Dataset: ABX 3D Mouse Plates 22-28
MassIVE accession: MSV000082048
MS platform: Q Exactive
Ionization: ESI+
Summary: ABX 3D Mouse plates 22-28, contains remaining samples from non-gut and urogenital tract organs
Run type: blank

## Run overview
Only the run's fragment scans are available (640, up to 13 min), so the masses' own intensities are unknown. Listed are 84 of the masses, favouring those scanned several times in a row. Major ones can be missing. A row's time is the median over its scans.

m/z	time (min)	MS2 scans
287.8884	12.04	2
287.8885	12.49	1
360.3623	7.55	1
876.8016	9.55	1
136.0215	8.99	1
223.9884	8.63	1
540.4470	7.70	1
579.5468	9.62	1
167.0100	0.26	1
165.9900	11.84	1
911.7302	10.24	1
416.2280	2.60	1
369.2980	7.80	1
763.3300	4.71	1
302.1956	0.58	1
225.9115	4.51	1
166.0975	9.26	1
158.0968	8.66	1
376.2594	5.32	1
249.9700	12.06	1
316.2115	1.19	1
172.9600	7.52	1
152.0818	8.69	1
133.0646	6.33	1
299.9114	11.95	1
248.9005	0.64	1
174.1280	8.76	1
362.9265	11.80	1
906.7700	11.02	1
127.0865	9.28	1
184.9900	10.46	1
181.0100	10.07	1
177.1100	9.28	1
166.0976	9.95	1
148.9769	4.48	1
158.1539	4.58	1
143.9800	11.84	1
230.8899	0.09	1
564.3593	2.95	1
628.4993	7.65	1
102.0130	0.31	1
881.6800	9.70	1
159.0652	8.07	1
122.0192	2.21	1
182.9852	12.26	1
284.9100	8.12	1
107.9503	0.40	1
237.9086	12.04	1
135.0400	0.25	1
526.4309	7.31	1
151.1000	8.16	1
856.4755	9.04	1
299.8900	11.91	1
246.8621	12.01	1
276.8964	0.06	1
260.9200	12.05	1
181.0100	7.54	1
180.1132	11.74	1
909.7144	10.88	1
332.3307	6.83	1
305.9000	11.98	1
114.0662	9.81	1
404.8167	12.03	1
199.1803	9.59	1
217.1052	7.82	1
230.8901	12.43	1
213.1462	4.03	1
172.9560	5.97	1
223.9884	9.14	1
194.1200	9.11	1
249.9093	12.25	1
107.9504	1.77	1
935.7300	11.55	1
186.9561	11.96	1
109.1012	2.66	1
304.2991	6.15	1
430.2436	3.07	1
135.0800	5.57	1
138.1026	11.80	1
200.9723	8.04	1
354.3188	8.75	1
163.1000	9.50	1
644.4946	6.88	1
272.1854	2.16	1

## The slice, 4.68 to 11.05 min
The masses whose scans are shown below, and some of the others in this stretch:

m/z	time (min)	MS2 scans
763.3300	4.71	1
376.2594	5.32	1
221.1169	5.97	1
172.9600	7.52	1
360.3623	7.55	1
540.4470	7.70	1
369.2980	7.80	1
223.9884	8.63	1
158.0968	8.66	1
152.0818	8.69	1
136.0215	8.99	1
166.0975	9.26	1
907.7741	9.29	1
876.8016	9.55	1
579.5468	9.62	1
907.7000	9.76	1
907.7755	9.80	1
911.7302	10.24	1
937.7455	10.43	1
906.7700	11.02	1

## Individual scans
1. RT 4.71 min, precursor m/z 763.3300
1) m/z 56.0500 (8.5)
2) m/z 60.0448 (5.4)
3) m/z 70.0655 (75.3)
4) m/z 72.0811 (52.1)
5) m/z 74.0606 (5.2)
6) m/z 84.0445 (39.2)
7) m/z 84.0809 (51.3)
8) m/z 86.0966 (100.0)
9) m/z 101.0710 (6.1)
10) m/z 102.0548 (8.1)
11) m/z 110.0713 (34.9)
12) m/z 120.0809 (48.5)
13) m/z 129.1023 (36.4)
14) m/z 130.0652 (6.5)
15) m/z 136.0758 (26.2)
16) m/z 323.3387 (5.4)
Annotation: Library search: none. No confident formula.

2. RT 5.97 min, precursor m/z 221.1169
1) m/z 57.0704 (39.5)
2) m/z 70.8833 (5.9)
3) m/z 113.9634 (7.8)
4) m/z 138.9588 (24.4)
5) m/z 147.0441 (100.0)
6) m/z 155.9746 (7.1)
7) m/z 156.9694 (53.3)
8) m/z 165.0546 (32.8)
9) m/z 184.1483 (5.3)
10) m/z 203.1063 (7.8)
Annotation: C13H17O3+; most likely C13H16O3 as [M+H]+. No structure assigned.
Annotated peaks:
- 57.0704 C4H9+
- 147.0441 C9H7O2+ loss of C4H10O
- 165.0546 C9H9O3+ loss of C4H8
- 203.1063 C13H15O2+ loss of H2O
Structure candidates for C13H16O3 [M+H]+, most likely first:
- 3-[4-(2-methylpropoxy)phenyl]prop-2-enoic acid, CC(C)COc1ccc(C=CC(=O)O)cc1, p=14%
- 3-(3-tert-butyl-4-hydroxyphenyl)prop-2-enoic acid, CC(C)(C)c1cc(C=CC(=O)O)ccc1O, p=10%
- 2-methylpropyl (E)-3-(4-hydroxyphenyl)prop-2-enoate, CC(C)COC(=O)C=Cc1ccc(O)cc1 (in silico), p=4%
- 3-(4-butoxyphenyl)prop-2-enoic acid, CCCCOc1ccc(C=CC(=O)O)cc1, p=4%
- not listed, p=68%

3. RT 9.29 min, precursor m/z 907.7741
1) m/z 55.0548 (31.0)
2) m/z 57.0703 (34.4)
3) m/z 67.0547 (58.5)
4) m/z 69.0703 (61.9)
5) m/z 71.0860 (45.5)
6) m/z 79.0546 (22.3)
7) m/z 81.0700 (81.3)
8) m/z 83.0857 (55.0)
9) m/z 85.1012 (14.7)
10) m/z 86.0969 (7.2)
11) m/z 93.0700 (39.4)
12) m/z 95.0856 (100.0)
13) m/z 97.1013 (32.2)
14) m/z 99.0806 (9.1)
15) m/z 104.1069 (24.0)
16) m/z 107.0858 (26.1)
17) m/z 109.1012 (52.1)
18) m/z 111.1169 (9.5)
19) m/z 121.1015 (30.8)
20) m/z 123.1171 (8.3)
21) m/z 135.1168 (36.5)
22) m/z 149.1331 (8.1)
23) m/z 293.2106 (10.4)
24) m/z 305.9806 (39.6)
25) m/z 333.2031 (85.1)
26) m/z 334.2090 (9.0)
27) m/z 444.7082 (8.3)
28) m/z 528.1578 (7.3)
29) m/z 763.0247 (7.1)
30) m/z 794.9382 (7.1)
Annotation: Tentative composition C57H104NaO6+.
Annotated peaks:
- 55.0548 C4H7+
- 57.0703 C4H9+
- 67.0547 C5H7+
- 69.0703 C5H9+
- 71.0860 C5H11+
- 79.0546 C6H7+
- 81.0700 C6H9+
- 83.0857 C6H11+
- 85.1012 C6H13+
- 93.0700 C7H9+
- 95.0856 C7H11+
- 97.1013 C7H13+
- 99.0806 C6H11O+
- 107.0858 C8H11+
- 109.1012 C8H13+
- 111.1169 C8H15+
- 121.1015 C9H13+
- 123.1171 C9H15+
- 135.1168 C10H15+
- 149.1331 C11H17+
- 293.2106 C18H29O3+
- 333.2031 C18H30NaO4+

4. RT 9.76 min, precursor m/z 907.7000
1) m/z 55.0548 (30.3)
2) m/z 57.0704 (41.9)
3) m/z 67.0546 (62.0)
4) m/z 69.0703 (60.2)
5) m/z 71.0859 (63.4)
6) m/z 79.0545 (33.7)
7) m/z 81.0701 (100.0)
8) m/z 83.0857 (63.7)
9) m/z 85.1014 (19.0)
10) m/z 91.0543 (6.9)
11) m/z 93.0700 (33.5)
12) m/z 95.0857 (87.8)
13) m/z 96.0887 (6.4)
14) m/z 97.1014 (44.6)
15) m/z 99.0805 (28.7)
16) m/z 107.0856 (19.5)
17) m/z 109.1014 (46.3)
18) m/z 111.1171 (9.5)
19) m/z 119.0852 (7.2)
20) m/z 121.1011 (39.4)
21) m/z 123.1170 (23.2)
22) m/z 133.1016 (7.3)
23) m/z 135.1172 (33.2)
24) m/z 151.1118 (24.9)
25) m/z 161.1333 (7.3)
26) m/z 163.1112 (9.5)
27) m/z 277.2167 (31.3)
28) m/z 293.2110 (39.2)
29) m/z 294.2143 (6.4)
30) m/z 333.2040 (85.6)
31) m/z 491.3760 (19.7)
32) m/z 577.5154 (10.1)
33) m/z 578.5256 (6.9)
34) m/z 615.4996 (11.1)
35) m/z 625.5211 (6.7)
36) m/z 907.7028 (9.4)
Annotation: Tentative composition C55H96NaO8+.
Annotated peaks:
- 55.0548 C4H7+
- 57.0704 C4H9+
- 67.0546 C5H7+
- 69.0703 C5H9+
- 71.0859 C5H11+
- 79.0545 C6H7+
- 81.0701 C6H9+
- 83.0857 C6H11+
- 85.1014 C6H13+
- 91.0543 C7H7+
- 93.0700 C7H9+
- 95.0857 C7H11+
- 97.1014 C7H13+
- 99.0805 C6H11O+
- 107.0856 C8H11+
- 109.1014 C8H13+
- 111.1171 C8H15+
- 119.0852 C9H11+
- 121.1011 C9H13+
- 123.1170 C9H15+
- 133.1016 C10H13+
- 135.1172 C10H15+
- 151.1118 C10H15O+
- 161.1333 C12H17+
- 163.1112 C11H15O+
- 277.2167 C18H29O2+
- 293.2110 C18H29O3+
- 333.2040 C18H30NaO4+
- 491.3760 C30H51O5+
- 577.5154 C35H70NaO4+
- 625.5211 C41H69O4+
- 907.7028 C55H96NaO8+ (precursor)

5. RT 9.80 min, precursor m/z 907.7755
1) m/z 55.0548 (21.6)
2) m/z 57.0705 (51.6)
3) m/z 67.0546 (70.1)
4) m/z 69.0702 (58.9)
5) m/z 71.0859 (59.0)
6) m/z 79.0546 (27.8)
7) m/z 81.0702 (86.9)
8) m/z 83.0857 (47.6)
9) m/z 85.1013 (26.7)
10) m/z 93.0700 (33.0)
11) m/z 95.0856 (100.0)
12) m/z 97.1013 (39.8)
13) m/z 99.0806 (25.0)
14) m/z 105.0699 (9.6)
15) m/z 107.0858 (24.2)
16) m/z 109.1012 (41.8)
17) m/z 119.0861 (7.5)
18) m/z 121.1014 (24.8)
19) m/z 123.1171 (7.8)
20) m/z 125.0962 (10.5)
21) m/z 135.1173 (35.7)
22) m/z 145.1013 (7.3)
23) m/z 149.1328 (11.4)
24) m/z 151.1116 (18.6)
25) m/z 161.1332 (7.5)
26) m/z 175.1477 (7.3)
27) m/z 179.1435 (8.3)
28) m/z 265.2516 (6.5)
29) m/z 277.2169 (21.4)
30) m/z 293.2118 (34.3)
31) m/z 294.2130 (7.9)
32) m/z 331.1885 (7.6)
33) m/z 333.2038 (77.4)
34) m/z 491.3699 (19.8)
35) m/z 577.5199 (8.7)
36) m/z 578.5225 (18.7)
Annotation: Tentative composition C57H104NaO6+.
Annotated peaks:
- 55.0548 C4H7+
- 57.0705 C4H9+
- 67.0546 C5H7+
- 69.0702 C5H9+
- 71.0859 C5H11+
- 79.0546 C6H7+
- 81.0702 C6H9+
- 83.0857 C6H11+
- 85.1013 C6H13+
- 93.0700 C7H9+
- 95.0856 C7H11+
- 97.1013 C7H13+
- 99.0806 C6H11O+
- 105.0699 C8H9+
- 107.0858 C8H11+
- 109.1012 C8H13+
- 119.0861 C9H11+
- 121.1014 C9H13+
- 123.1171 C9H15+
- 125.0962 C8H13O+
- 135.1173 C10H15+
- 145.1013 C11H13+
- 149.1328 C11H17+
- 151.1116 C10H15O+
- 161.1332 C12H17+
- 175.1477 C13H19+
- 179.1435 C12H19O+
- 277.2169 C18H29O2+
- 293.2118 C18H29O3+
- 333.2038 C18H30NaO4+

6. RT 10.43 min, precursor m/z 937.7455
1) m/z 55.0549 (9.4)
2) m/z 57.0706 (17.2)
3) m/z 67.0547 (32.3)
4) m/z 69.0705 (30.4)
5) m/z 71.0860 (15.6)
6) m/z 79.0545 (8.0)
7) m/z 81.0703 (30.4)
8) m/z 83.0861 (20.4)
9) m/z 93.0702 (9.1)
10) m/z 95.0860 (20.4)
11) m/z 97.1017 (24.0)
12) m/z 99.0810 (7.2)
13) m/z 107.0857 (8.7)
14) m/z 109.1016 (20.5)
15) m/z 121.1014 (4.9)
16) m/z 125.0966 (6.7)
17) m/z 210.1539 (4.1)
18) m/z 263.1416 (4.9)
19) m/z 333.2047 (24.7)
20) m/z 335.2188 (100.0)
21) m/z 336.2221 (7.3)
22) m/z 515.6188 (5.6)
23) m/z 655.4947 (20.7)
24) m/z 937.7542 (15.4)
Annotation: Tentative composition C57H102NaO8+.
Annotated peaks:
- 55.0549 C4H7+
- 57.0706 C4H9+
- 67.0547 C5H7+
- 69.0705 C5H9+
- 71.0860 C5H11+
- 79.0545 C6H7+
- 81.0703 C6H9+
- 83.0861 C6H11+
- 93.0702 C7H9+
- 95.0860 C7H11+
- 97.1017 C7H13+
- 99.0810 C6H11O+
- 107.0857 C8H11+
- 109.1016 C8H13+
- 121.1014 C9H13+
- 125.0966 C8H13O+
- 335.2188 C18H32NaO4+
- 937.7542 C57H102NaO8+ (precursor)

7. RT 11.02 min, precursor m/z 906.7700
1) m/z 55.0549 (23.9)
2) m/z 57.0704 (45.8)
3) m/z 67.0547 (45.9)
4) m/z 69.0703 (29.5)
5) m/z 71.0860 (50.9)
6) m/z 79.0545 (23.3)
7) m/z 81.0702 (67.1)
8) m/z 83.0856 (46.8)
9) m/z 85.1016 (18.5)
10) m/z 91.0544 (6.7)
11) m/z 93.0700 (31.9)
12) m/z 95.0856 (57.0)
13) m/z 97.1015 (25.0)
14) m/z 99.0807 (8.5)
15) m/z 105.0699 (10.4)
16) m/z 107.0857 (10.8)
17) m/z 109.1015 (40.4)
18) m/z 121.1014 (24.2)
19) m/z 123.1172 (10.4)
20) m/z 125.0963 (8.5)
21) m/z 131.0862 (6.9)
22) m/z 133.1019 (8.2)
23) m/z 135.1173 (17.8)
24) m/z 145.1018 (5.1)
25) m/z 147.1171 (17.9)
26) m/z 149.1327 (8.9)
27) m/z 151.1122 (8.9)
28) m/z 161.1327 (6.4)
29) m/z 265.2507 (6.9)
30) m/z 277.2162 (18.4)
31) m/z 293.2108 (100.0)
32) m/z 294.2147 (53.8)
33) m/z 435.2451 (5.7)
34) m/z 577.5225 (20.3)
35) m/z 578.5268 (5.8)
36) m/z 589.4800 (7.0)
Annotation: Tentative composition C55H104NO8+.
Annotated peaks:
- 55.0549 C4H7+
- 57.0704 C4H9+
- 67.0547 C5H7+
- 69.0703 C5H9+
- 71.0860 C5H11+
- 79.0545 C6H7+
- 81.0702 C6H9+
- 83.0856 C6H11+
- 85.1016 C6H13+
- 91.0544 C7H7+
- 93.0700 C7H9+
- 95.0856 C7H11+
- 97.1015 C7H13+
- 99.0807 C6H11O+
- 105.0699 C8H9+
- 107.0857 C8H11+
- 109.1015 C8H13+
- 121.1014 C9H13+
- 123.1172 C9H15+
- 125.0963 C8H13O+
- 131.0862 C10H11+
- 133.1019 C10H13+
- 135.1173 C10H15+
- 145.1018 C11H13+
- 147.1171 C11H15+
- 149.1327 C11H17+
- 151.1122 C10H15O+
- 161.1327 C12H17+
- 277.2162 C18H29O2+
- 293.2108 C18H29O3+
- 577.5225 C37H69O4+
- 589.4800 C37H65O5+

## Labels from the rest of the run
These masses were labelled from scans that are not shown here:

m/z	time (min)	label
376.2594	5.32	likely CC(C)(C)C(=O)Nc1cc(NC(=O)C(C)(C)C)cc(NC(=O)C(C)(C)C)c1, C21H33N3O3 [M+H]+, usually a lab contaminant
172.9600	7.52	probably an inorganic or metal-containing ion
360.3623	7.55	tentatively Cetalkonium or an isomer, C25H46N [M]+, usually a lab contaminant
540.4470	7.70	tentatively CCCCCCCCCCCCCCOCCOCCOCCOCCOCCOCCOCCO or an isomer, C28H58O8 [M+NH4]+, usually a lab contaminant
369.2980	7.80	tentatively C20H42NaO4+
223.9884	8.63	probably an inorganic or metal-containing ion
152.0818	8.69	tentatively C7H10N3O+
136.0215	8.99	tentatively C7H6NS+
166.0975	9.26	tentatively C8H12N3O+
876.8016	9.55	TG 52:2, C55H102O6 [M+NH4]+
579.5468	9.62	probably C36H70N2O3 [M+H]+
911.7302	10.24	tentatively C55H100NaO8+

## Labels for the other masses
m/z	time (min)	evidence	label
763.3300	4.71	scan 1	not assigned
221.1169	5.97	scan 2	probably C13H16O3 [M+H]+
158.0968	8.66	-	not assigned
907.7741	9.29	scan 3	tentatively C57H104NaO6+
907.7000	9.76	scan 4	tentatively C55H96NaO8+
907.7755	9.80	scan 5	tentatively C57H104NaO6+
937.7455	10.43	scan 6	tentatively C57H102NaO8+
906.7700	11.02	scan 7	tentatively C55H104NO8+